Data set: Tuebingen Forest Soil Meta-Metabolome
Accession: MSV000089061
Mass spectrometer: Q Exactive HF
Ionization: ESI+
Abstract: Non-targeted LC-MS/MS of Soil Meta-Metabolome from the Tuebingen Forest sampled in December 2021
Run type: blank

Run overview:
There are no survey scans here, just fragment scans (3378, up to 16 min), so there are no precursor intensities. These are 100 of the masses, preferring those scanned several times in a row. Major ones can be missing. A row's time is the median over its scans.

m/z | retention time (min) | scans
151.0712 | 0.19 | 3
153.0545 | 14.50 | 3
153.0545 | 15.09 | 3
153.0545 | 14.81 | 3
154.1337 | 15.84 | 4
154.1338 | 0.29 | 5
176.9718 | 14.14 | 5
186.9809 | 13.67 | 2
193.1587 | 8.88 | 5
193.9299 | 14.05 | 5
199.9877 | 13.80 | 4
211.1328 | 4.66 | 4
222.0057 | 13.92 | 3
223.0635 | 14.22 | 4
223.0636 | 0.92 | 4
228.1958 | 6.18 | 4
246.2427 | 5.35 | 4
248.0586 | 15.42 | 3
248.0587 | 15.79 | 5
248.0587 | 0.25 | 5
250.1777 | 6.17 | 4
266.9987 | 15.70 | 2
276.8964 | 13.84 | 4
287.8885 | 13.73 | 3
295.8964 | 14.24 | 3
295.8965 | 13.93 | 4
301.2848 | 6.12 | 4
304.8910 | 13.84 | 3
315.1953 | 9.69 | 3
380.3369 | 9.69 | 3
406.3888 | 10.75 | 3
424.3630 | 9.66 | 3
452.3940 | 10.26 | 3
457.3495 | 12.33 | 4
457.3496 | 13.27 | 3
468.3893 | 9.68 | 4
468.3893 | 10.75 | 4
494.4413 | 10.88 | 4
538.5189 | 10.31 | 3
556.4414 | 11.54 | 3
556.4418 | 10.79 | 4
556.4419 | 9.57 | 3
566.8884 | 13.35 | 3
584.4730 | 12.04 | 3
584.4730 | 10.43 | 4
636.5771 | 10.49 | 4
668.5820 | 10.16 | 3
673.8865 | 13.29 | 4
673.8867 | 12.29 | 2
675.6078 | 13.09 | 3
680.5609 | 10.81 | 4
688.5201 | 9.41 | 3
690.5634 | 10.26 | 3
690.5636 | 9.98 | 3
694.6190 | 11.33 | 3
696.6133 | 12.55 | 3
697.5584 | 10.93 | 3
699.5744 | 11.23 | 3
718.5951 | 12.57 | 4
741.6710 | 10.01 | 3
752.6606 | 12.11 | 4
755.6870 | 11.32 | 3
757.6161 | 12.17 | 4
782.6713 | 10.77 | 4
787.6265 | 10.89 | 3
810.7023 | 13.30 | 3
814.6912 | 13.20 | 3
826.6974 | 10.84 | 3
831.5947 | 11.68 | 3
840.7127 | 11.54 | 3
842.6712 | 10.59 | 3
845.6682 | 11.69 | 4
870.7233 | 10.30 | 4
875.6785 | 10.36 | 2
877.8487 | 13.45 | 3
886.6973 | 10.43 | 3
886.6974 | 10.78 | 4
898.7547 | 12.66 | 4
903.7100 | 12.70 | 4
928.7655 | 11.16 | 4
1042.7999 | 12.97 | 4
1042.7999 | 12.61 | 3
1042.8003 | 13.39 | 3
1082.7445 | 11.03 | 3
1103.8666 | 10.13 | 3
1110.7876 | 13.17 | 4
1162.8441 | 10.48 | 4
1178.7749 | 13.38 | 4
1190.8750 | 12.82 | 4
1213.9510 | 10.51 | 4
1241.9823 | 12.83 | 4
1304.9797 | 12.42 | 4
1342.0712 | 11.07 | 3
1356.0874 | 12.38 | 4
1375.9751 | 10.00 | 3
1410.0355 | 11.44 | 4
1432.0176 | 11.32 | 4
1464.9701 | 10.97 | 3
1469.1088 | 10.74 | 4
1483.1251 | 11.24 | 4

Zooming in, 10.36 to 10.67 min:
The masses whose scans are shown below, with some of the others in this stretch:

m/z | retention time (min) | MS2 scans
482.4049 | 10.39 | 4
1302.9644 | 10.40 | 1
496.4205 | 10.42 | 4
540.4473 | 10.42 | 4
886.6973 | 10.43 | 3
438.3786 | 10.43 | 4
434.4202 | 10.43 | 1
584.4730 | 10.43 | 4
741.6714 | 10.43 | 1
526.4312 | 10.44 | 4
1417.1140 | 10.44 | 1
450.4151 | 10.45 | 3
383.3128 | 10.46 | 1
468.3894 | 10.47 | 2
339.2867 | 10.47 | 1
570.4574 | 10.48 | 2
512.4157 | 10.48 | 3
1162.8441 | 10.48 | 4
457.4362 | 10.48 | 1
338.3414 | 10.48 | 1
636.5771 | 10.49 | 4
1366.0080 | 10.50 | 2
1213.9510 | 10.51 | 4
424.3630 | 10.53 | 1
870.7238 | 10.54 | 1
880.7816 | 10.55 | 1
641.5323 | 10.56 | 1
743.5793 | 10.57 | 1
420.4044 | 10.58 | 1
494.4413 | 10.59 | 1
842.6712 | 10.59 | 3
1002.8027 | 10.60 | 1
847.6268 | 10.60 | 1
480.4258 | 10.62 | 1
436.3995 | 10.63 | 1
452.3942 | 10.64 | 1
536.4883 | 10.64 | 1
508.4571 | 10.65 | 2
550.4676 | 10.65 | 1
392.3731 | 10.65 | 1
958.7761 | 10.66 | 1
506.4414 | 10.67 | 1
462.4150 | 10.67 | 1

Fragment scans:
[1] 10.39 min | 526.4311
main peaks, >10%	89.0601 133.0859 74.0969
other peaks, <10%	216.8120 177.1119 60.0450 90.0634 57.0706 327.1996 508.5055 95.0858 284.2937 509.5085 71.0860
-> Tentative composition C27H60NO8+. Estimated probability 0.62. Class: Organooxygen compounds.
Chance of each structure for C27H56O8 [M+NH4]+:
- CCCCCCCCCCCCCOCCOCCOCCOCCOCCOCCOCCO: 0.24
- CC(C)CCCCCCCCCCOCCOCCOCCOCCOCCOCCOCCO: 0.03
- CCCCCCCCCCCC(C)OCCOCCOCCOCCOCCOCCOCCO (in silico): 0.03
- not listed: 0.70
Assigned peaks:
- 57.0706 C4H9+
- 71.0860 C5H11+
- 95.0858 C7H11+

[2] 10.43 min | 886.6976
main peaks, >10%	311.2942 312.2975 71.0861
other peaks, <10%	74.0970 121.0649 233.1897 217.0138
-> Ion C50H96NO11+, likely [M+NH4]+ of C50H92O11; structure open.

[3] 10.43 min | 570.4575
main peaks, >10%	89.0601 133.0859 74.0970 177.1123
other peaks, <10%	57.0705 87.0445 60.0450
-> Ion C29H64NO9+, likely [M+NH4]+ of C29H60O9; structure open. Estimated probability 0.70. Class: Organooxygen compounds.
Chance of each structure for C29H60O9 [M+NH4]+:
- CCCCCCCCCCCCCOCCOCCOCCOCCOCCOCCOCCOCCO: 0.19
- not listed: 0.81
Assigned peaks:
- 57.0705 C4H9+
- 87.0445 C4H7O2+
- 89.0601 C4H9O2+
- 133.0859 C6H13O3+
- 177.1123 C8H17O4+

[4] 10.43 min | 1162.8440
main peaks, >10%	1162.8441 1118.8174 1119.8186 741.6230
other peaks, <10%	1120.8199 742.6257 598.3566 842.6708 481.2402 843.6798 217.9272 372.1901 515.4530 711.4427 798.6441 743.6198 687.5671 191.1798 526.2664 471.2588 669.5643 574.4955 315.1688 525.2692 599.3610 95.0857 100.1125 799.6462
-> Low-mass fragments fit 100.1125 C6H14N+, 95.0857 C7H11+.

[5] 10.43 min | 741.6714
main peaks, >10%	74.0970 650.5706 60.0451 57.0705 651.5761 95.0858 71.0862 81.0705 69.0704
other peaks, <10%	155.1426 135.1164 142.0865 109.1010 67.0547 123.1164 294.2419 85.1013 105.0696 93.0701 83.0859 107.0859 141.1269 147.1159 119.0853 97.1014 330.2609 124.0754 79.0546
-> Tentative composition C44H89N2O6+. This ion alone may not settle the call. Estimated probability 0.59.
Assigned peaks:
- 57.0705 C4H9+
- 60.0451 C2H6NO+
- 67.0547 C5H7+
- 69.0704 C5H9+
- 71.0862 C5H11+
- 74.0970 C4H12N+
- 79.0546 C6H7+
- 81.0705 C6H9+
- 83.0859 C6H11+
- 85.1013 C6H13+
- 93.0701 C7H9+
- 95.0858 C7H11+
- 97.1014 C7H13+
- 105.0696 C8H9+
- 107.0859 C8H11+
- 109.1010 C8H13+
- 119.0853 C9H11+
- 123.1164 C9H15+
- 124.0754 C7H10NO+
- 135.1164 C10H15+
- 141.1269 C9H17O+
- 142.0865 C7H12NO2+
- 155.1426 C10H19O+

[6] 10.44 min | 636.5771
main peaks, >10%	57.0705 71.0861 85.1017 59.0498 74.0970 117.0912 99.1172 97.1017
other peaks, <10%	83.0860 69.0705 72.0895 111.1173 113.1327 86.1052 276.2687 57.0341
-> Ion C36H78NO7+, likely [M+NH4]+ of C36H74O7; structure open. Estimated probability 0.75.
Chance of each structure for C36H74O7 [M+NH4]+:
- CCCCCCCCCCCCCCCCCCOCC(C)OCC(C)OCC(C)OCC(C)OCC(C)OCC(C)O (in silico): 0.11
- not listed: 0.89
Assigned peaks:
- 57.0341 C3H5O+
- 57.0705 C4H9+
- 59.0498 C3H7O+
- 69.0705 C5H9+
- 71.0861 C5H11+
- 83.0860 C6H11+
- 85.1017 C6H13+
- 97.1017 C7H13+
- 99.1172 C7H15+
- 111.1173 C8H15+
- 113.1327 C8H17+
- 117.0912 C6H13O2+
- 276.2687 C19H34N+

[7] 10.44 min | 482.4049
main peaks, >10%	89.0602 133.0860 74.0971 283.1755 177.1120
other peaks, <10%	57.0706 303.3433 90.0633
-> Ion C25H56NO7+, likely [M+NH4]+ of C25H52O7; structure open. Estimated probability 0.93. Class: Organooxygen compounds.
Chance of each structure for C25H52O7 [M+NH4]+:
- CCCCCCCCCCCCCOCCOCCOCCOCCOCCOCCO: 0.21
- CCCCCCCCCCCC(C)OCCOCCOCCOCCOCCOCCO (in silico): 0.12
- CC(C)CCCCCCCCCCOCCOCCOCCOCCOCCOCCO: 0.03
- not listed: 0.64
Assigned peaks:
- 57.0706 C4H9+
- 283.1755 C12H27O7+

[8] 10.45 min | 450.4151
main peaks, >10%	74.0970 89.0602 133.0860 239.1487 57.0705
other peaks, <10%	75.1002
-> Tentative composition C25H56NO5+. Estimated probability 0.66.
Assigned peaks:
- 57.0705 C4H9+

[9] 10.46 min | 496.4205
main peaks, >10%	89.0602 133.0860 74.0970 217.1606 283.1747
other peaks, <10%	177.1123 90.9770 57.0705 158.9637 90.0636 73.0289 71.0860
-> Ion formula C26H58NO7+; adduct and structure open. Estimated probability 0.96. Class: Organooxygen compounds.
Assigned peaks:
- 57.0705 C4H9+
- 71.0860 C5H11+
- 73.0289 C3H5O2+

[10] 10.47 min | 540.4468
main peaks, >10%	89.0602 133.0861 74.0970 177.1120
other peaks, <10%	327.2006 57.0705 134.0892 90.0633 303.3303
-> Ion formula C28H62NO8+; adduct and structure open. Estimated probability 0.94. Class: Organooxygen compounds.
Assigned peaks:
- 57.0705 C4H9+

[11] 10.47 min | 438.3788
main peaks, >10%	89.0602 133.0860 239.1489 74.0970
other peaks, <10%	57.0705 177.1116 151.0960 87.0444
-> Ion formula C23H52NO6+; adduct and structure open. Estimated probability 0.97. Class: Organooxygen compounds.
Assigned peaks:
- 57.0705 C4H9+
- 87.0444 C4H7O2+
- 151.0960 C6H15O4+
- 239.1489 C10H23O6+

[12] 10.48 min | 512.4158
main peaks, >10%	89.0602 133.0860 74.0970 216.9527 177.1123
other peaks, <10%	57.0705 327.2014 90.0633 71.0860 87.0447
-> Tentative composition C26H58NO8+. Estimated probability 0.89. Class: Organooxygen compounds.
Assigned peaks:
- 57.0705 C4H9+
- 71.0860 C5H11+
- 87.0447 C4H7O2+
- 89.0602 C4H9O2+
- 133.0860 C6H13O3+
- 177.1123 C8H17O4+
- 327.2014 C14H31O8+

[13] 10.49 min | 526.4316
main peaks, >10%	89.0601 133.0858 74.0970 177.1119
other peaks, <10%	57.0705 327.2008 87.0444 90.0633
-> Tentative composition C27H60NO8+. Estimated probability 0.62. Class: Organooxygen compounds.
Chance of each structure for C27H56O8 [M+NH4]+:
- CCCCCCCCCCCCCOCCOCCOCCOCCOCCOCCOCCO: 0.24
- CC(C)CCCCCCCCCCOCCOCCOCCOCCOCCOCCOCCO: 0.03
- CCCCCCCCCCCC(C)OCCOCCOCCOCCOCCOCCOCCO (in silico): 0.03
- not listed: 0.70
Assigned peaks:
- 57.0705 C4H9+
- 87.0444 C4H7O2+

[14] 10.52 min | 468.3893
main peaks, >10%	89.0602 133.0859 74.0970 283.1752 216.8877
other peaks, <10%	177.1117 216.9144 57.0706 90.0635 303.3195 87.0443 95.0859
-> Tentative composition C24H54NO7+. Estimated probability 0.77. Class: Organooxygen compounds.
Assigned peaks:
- 57.0706 C4H9+
- 87.0443 C4H7O2+
- 95.0859 C7H11+
- 283.1752 C12H27O7+

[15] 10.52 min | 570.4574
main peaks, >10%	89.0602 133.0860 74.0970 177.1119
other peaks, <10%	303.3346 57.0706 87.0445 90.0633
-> Ion C29H64NO9+, likely [M+NH4]+ of C29H60O9; structure open. Estimated probability 0.71. Class: Organooxygen compounds.
Chance of each structure for C29H60O9 [M+NH4]+:
- CCCCCCCCCCCCCOCCOCCOCCOCCOCCOCCOCCOCCO: 0.19
- not listed: 0.81
Assigned peaks:
- 57.0706 C4H9+
- 87.0445 C4H7O2+
- 89.0602 C4H9O2+
- 133.0860 C6H13O3+
- 177.1119 C8H17O4+

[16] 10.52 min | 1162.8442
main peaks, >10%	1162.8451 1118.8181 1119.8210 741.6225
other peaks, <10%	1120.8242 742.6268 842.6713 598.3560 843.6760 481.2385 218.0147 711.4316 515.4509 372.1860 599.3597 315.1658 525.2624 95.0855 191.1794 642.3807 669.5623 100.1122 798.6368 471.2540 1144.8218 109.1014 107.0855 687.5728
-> Low-mass fragments fit 109.1014 C8H13+, 107.0855 C8H11+, 100.1122 C6H14N+, 95.0855 C7H11+.

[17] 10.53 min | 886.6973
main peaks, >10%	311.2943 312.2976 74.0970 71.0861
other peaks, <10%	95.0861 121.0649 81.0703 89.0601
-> Tentative composition C50H96NO11+. Estimated probability 0.83.
Assigned peaks:
- 71.0861 C5H11+
- 81.0703 C6H9+
- 95.0861 C7H11+
- 121.0649 C8H9O+
- 311.2943 C20H39O2+

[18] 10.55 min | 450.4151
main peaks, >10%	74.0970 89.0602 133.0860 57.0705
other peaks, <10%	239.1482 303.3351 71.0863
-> Tentative composition C25H56NO5+. Estimated probability 0.66.
Assigned peaks:
- 57.0705 C4H9+
- 71.0863 C5H11+

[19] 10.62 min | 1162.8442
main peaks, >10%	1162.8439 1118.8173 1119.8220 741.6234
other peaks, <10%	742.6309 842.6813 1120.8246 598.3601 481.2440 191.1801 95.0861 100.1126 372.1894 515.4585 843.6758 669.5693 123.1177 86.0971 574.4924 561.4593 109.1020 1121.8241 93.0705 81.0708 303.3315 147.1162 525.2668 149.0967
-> Low-mass fragments fit 149.0967 C10H13O+, 100.1126 C6H14N+, 95.0861 C7H11+, 93.0705 C7H9+, 86.0971 C5H12N+.

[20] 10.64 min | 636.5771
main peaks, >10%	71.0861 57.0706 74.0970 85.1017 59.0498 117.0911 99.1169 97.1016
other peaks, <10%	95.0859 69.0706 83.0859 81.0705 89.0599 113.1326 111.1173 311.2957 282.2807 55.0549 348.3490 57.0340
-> Tentative composition C36H78NO7+. Estimated probability 0.75.
Assigned peaks:
- 55.0549 C4H7+
- 57.0340 C3H5O+
- 57.0706 C4H9+
- 59.0498 C3H7O+
- 69.0706 C5H9+
- 71.0861 C5H11+
- 81.0705 C6H9+
- 83.0859 C6H11+
- 85.1017 C6H13+
- 95.0859 C7H11+
- 97.1016 C7H13+
- 99.1169 C7H15+
- 111.1173 C8H15+
- 113.1326 C8H17+
- 117.0911 C6H13O2+
- 282.2807 C18H36NO+
- 311.2957 C20H39O2+

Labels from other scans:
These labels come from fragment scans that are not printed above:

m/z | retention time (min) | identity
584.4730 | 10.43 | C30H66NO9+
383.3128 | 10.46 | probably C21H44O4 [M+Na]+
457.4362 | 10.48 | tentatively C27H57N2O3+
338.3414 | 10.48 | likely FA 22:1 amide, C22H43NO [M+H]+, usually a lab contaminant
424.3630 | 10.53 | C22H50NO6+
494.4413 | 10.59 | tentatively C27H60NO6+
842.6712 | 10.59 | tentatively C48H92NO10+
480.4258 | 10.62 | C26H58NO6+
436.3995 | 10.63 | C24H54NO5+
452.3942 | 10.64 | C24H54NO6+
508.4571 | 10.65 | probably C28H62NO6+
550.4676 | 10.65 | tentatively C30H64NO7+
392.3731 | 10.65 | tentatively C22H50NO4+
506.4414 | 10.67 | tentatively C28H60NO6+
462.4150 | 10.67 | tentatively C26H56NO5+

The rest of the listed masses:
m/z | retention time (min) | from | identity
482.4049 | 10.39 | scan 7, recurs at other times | probably C25H52O7 [M+NH4]+ (perhaps background, or a peak's tail)
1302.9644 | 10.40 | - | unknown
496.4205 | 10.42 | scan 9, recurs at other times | C26H58NO7+ (perhaps background, or a peak's tail)
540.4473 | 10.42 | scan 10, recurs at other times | C28H62NO8+ (perhaps background, or a peak's tail)
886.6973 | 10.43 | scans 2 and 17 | probably C50H92O11 [M+NH4]+
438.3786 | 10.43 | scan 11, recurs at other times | C23H52NO6+ (perhaps background, or a peak's tail)
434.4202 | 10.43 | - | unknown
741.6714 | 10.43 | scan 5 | tentatively C44H89N2O6+
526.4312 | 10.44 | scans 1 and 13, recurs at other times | tentatively C27H60NO8+ (perhaps background, or a peak's tail)
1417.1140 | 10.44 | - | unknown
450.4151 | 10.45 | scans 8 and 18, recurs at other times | tentatively C25H56NO5+ (perhaps background, or a peak's tail)
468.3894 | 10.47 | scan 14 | tentatively C24H54NO7+
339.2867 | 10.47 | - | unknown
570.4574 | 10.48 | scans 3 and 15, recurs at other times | probably C29H60O9 [M+NH4]+ (perhaps background, or a peak's tail)
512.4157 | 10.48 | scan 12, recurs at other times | tentatively C26H58NO8+ (perhaps background, or a peak's tail)
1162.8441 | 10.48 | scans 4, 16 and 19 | unknown
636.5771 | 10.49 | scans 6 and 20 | probably C36H74O7 [M+NH4]+
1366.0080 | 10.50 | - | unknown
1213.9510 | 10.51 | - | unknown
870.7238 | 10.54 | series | likely a PEG-type polymer or detergent, one of a series with steps of C2H4O
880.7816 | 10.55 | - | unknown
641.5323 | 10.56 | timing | probably [M+Na]+ of the molecule that gives 636.5771 (C36H74O7)
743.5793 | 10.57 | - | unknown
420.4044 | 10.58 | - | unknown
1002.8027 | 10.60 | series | likely a PEG-type polymer or detergent, one of a series with steps of C2H4O
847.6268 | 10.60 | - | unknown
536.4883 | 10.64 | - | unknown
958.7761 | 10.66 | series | likely a PEG-type polymer or detergent, one of a series with steps of C2H4O

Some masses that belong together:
- At 10.49 min, 2 masses probably come from one molecule, C36H74O7: 636.5771 [M+NH4]+ and 641.5323 [M+Na]+.